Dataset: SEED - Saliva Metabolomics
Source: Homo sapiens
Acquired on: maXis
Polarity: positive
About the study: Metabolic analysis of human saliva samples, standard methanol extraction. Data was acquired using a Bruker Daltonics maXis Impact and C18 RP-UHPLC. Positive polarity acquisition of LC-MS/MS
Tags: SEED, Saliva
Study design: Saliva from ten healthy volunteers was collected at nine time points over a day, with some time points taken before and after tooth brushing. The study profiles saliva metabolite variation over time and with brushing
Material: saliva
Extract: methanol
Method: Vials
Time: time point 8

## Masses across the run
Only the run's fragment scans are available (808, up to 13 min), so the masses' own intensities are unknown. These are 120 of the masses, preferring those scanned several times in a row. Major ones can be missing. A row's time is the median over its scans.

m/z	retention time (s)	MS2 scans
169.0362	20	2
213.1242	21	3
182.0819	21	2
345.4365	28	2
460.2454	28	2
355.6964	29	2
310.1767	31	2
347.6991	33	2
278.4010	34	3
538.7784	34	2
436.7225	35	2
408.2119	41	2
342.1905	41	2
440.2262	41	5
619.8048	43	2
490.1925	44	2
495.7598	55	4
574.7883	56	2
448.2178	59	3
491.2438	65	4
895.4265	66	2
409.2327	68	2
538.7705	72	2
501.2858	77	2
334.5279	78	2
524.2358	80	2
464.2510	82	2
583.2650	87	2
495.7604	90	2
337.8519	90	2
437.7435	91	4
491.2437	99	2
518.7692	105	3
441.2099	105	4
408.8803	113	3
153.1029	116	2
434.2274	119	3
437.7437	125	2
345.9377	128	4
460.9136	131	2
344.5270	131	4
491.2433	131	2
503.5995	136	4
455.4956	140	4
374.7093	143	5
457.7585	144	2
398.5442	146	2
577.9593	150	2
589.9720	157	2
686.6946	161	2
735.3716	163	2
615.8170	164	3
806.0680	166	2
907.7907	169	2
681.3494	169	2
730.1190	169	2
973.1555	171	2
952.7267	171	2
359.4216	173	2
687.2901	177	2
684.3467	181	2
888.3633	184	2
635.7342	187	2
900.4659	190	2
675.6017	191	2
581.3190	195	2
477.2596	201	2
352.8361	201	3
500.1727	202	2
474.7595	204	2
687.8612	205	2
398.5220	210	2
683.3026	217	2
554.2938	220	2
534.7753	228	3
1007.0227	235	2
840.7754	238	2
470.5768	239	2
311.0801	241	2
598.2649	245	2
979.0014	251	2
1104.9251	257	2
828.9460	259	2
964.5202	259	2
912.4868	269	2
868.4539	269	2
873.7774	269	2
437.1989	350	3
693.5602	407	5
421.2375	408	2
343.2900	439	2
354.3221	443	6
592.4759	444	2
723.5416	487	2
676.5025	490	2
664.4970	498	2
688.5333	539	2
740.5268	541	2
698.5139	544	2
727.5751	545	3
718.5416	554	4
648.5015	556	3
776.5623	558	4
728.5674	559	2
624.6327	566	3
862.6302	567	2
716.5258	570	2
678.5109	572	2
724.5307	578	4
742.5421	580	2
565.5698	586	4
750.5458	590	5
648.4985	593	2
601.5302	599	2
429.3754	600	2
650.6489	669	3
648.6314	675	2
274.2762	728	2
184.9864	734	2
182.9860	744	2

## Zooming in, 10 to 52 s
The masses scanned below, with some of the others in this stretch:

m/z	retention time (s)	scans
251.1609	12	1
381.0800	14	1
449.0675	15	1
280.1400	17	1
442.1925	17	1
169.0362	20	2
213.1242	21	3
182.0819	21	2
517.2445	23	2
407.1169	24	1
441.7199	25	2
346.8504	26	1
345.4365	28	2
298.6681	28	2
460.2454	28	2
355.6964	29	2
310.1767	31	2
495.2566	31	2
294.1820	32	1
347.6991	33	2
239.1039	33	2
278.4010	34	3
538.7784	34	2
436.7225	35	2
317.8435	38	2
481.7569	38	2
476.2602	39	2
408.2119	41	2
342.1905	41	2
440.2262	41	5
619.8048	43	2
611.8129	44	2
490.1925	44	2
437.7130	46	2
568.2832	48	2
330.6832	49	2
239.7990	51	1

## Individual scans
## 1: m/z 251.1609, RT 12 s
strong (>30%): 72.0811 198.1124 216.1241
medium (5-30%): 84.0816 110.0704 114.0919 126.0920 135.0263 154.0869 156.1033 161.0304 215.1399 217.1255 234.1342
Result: C10H23N2O5+; most likely C10H22N2O5 as [M+H]+. No structure assigned. Class: Organooxygen compounds.
Chance of each structure for C10H22N2O5 [M+H]+: NCCCCNCC(=O)C(O)C(O)C(O)CO (in silico) 10%; NCCCCNCC1(O)OCC(O)C(O)C1O (in silico) 6%; NCCCCNC(C=O)C(O)C(O)C(O)CO (in silico) 4%; other 80%

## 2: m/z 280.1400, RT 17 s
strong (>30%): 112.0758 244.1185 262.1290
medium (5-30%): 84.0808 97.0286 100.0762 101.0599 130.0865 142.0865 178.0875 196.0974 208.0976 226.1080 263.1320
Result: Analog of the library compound (CC(CO)NC(C=O)C(O)C(O)C(O)CO); mass difference +42.0106, +C2H2O. Formula C11H21NO7, [M+H]+. The link is tentative.

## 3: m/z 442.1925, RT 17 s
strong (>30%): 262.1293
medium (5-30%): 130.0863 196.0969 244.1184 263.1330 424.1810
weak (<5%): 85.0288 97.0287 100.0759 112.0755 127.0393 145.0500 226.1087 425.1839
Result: C17H32NO12+; most likely C17H31NO12 as [M+H]+. No structure assigned.

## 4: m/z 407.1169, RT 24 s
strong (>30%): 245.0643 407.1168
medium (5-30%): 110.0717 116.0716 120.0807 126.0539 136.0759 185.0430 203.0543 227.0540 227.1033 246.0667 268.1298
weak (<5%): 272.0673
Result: Tentative composition C14H24NaO12+.
Chance of each structure for C14H24O12 [M+Na]+: CC(=O)OC1C(CO)OC(OC2(CO)OC(CO)C(O)C2O)C(O)C1O 23%; other 77%

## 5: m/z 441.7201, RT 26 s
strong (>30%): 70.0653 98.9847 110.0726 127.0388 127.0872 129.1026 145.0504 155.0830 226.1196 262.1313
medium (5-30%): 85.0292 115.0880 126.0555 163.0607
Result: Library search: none. Formula: undetermined. Low-mass fragments fit 115.0880 C5H11N2O+, 85.0292 C4H5O2+, 70.0653 C4H8N+.

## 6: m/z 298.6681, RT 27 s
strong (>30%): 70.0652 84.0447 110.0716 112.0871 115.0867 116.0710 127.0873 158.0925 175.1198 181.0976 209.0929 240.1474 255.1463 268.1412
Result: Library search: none. Formula: undetermined. Low-mass fragments fit 84.0447 C4H6NO+, 70.0652 C4H8N+.

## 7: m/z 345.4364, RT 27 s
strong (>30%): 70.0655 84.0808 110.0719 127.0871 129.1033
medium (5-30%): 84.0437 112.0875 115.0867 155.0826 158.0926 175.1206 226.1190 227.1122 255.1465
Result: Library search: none. Formula: undetermined. Low-mass fragments fit 129.1033 C6H13N2O+, 115.0867 C5H11N2O+, 84.0808 C5H10N+, 70.0655 C4H8N+.

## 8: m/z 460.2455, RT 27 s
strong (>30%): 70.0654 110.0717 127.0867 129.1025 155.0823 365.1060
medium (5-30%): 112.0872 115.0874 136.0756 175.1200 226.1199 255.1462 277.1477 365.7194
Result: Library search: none. Formula: undetermined. Low-mass fragments fit 115.0874 C5H11N2O+, 70.0654 C4H8N+.

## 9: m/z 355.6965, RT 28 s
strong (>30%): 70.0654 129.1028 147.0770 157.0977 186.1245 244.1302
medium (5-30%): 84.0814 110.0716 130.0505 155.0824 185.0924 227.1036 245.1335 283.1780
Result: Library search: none. Formula: undetermined. Low-mass fragments fit 130.0505 C5H8NO3+, 84.0814 C5H10N+, 70.0654 C4H8N+.

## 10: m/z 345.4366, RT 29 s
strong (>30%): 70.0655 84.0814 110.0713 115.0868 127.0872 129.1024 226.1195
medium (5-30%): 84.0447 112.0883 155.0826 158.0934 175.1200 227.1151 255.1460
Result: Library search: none. Formula: undetermined. Low-mass fragments fit 115.0868 C5H11N2O+, 84.0814 C5H10N+, 84.0447 C4H6NO+, 70.0655 C4H8N+.

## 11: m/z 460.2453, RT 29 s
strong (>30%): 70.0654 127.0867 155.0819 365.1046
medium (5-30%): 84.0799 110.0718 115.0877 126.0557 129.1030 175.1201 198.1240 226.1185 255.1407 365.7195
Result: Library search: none. Formula: undetermined. Low-mass fragments fit 115.0877 C5H11N2O+, 84.0799 C5H10N+, 70.0654 C4H8N+.

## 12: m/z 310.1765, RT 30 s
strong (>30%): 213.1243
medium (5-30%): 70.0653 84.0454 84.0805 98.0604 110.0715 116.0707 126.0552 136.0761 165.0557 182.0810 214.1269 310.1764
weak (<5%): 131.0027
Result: Likely Pro-Pro-Pro, O=C(O)C1CCCN1C(=O)C1CCCN1C(=O)C1CCCN1 or a close isomer (C15H23N3O4, [M+H]+).

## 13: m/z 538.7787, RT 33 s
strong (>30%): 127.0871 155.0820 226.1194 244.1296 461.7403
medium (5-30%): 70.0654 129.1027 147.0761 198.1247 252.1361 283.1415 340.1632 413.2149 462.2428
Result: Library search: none. Formula: undetermined. Low-mass fragments fit 147.0761 C5H11N2O3+, 70.0654 C4H8N+.

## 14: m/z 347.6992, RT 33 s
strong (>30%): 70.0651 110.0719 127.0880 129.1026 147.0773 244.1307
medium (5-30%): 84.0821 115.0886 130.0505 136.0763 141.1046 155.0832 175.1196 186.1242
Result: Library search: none. Formula: undetermined. Low-mass fragments fit 130.0505 C5H8NO3+, 127.0880 C6H11N2O+, 84.0821 C5H10N+, 70.0651 C4H8N+.

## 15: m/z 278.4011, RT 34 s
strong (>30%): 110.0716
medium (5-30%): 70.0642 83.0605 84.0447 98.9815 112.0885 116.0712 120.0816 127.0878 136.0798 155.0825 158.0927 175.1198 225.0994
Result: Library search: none. Formula: undetermined.

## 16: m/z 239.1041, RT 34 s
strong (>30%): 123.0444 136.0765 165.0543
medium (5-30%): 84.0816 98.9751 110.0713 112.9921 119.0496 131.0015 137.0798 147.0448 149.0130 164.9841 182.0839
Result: Tentatively Gly-Tyr, NCC(=O)NC(Cc1ccc(O)cc1)C(=O)O or a related isomer (C11H14N2O4, [M+H]+).

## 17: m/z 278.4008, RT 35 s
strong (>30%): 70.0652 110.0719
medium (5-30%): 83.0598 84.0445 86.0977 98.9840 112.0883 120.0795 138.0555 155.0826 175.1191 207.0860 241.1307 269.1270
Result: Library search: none. Formula: undetermined. Low-mass fragments fit 70.0652 C4H8N+.

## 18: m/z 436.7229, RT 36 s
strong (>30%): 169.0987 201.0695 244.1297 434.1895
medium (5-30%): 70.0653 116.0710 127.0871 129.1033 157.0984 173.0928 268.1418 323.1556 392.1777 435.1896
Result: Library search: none. Formula: undetermined. Low-mass fragments fit 129.1033 C6H13N2O+, 116.0710 C5H10NO2+, 70.0653 C4H8N+.

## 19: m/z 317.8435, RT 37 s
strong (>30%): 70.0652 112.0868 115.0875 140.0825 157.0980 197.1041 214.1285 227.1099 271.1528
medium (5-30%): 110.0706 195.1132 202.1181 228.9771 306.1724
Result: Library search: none. Formula: undetermined. Low-mass fragments fit 115.0875 C5H11N2O+, 112.0868 C5H10N3+, 70.0652 C4H8N+.

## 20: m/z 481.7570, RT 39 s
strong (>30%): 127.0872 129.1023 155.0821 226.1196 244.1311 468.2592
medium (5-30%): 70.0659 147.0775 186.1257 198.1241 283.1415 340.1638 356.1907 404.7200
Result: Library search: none. Formula: undetermined. Low-mass fragments fit 70.0659 C4H8N+.

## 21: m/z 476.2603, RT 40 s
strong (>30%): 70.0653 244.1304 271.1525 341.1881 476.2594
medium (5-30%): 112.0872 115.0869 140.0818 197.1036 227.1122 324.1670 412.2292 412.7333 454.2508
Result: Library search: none. Formula: undetermined. Low-mass fragments fit 140.0818 C6H10N3O+, 115.0869 C5H11N2O+, 70.0653 C4H8N+.

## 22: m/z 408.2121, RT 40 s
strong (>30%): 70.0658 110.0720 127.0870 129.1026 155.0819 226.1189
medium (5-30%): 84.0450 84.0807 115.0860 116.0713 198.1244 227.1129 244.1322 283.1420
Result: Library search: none. Formula: undetermined. Low-mass fragments fit 116.0713 C5H10NO2+, 115.0860 C5H11N2O+, 84.0807 C5H10N+, 84.0450 C4H6NO+, 70.0658 C4H8N+.

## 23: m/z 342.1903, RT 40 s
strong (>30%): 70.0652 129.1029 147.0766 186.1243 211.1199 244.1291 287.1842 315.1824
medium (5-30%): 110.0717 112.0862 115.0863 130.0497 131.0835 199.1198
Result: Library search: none. Formula: undetermined. Low-mass fragments fit 147.0766 C5H11N2O3+, 115.0863 C5H11N2O+, 70.0652 C4H8N+.

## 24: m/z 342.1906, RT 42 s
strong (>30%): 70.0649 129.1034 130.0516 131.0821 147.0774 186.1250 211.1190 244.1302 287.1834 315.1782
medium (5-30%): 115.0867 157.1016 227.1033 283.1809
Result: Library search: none. Formula: undetermined. Neutral losses: HCN to 315.1782. Low-mass fragments fit 157.1016 C12H13+, 129.1034 C6H13N2O+, 115.0867 C5H11N2O+, 70.0649 C4H8N+.

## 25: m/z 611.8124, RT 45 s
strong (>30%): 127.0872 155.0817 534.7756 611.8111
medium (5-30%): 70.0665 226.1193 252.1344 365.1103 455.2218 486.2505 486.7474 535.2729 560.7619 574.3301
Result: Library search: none. Formula: undetermined. Low-mass fragments fit 70.0665 C4H8N+.

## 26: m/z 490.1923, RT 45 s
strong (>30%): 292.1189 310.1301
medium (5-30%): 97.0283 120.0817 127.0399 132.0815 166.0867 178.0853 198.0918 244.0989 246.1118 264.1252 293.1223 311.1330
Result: C21H32NO12+; most likely C21H31NO12 as [M+H]+. No structure assigned.
Chance of each structure for C21H31NO12 [M+H]+: O=C(O)C(Cc1ccccc1)NCC1(O)OCC(O)C(OC2OC(CO)C(O)C(O)C2O)C1O 24%; O=C(O)C(Cc1ccccc1)NCC1(O)OC(CO)C(OC2OC(CO)C(O)C(O)C2O)C1O (in silico) 6%; other 70%

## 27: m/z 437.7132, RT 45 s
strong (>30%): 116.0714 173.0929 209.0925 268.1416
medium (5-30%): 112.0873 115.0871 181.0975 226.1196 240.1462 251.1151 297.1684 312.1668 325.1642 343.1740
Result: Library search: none. Formula: undetermined. Low-mass fragments fit 116.0714 C5H10NO2+, 115.0871 C5H11N2O+.

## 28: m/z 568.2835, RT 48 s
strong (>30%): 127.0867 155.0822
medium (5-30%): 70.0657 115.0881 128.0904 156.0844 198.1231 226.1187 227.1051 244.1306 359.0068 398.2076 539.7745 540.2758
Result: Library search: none. Formula: undetermined. Low-mass fragments fit 115.0881 C5H11N2O+, 70.0657 C4H8N+.

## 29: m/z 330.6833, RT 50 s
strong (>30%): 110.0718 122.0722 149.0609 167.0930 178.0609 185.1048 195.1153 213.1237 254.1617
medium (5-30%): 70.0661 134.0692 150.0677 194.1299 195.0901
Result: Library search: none. Formula: undetermined. Low-mass fragments fit 70.0661 C4H8N+.

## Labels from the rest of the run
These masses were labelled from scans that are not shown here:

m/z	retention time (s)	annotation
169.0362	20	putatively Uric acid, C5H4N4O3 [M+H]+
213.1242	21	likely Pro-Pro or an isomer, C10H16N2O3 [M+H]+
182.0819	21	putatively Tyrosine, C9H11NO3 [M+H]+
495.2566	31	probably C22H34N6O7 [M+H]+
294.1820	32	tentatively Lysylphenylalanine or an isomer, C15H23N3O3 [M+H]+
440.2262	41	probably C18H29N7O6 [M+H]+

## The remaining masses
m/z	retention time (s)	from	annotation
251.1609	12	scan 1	probably C10H22N2O5 [M+H]+
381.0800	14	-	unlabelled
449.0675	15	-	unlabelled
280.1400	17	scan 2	probably C11H21NO7 [M+H]+
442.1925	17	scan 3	probably C17H31NO12 [M+H]+
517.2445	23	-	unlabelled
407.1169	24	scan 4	tentatively C14H24NaO12+
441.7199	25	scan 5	unlabelled
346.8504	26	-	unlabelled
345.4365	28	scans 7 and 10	unlabelled
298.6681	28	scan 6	unlabelled
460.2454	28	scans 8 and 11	unlabelled
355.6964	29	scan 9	unlabelled
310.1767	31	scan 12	likely Pro-Pro-Pro or an isomer, C15H23N3O4 [M+H]+
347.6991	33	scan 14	unlabelled
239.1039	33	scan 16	tentatively Gly-Tyr or an isomer, C11H14N2O4 [M+H]+
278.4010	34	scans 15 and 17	unlabelled
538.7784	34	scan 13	unlabelled
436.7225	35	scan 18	unlabelled
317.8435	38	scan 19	unlabelled
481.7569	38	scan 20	unlabelled
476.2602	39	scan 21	unlabelled
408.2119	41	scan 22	unlabelled
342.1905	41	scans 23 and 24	unlabelled
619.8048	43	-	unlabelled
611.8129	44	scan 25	unlabelled
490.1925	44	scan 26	probably C21H31NO12 [M+H]+
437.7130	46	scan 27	unlabelled
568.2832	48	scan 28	unlabelled
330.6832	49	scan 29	unlabelled
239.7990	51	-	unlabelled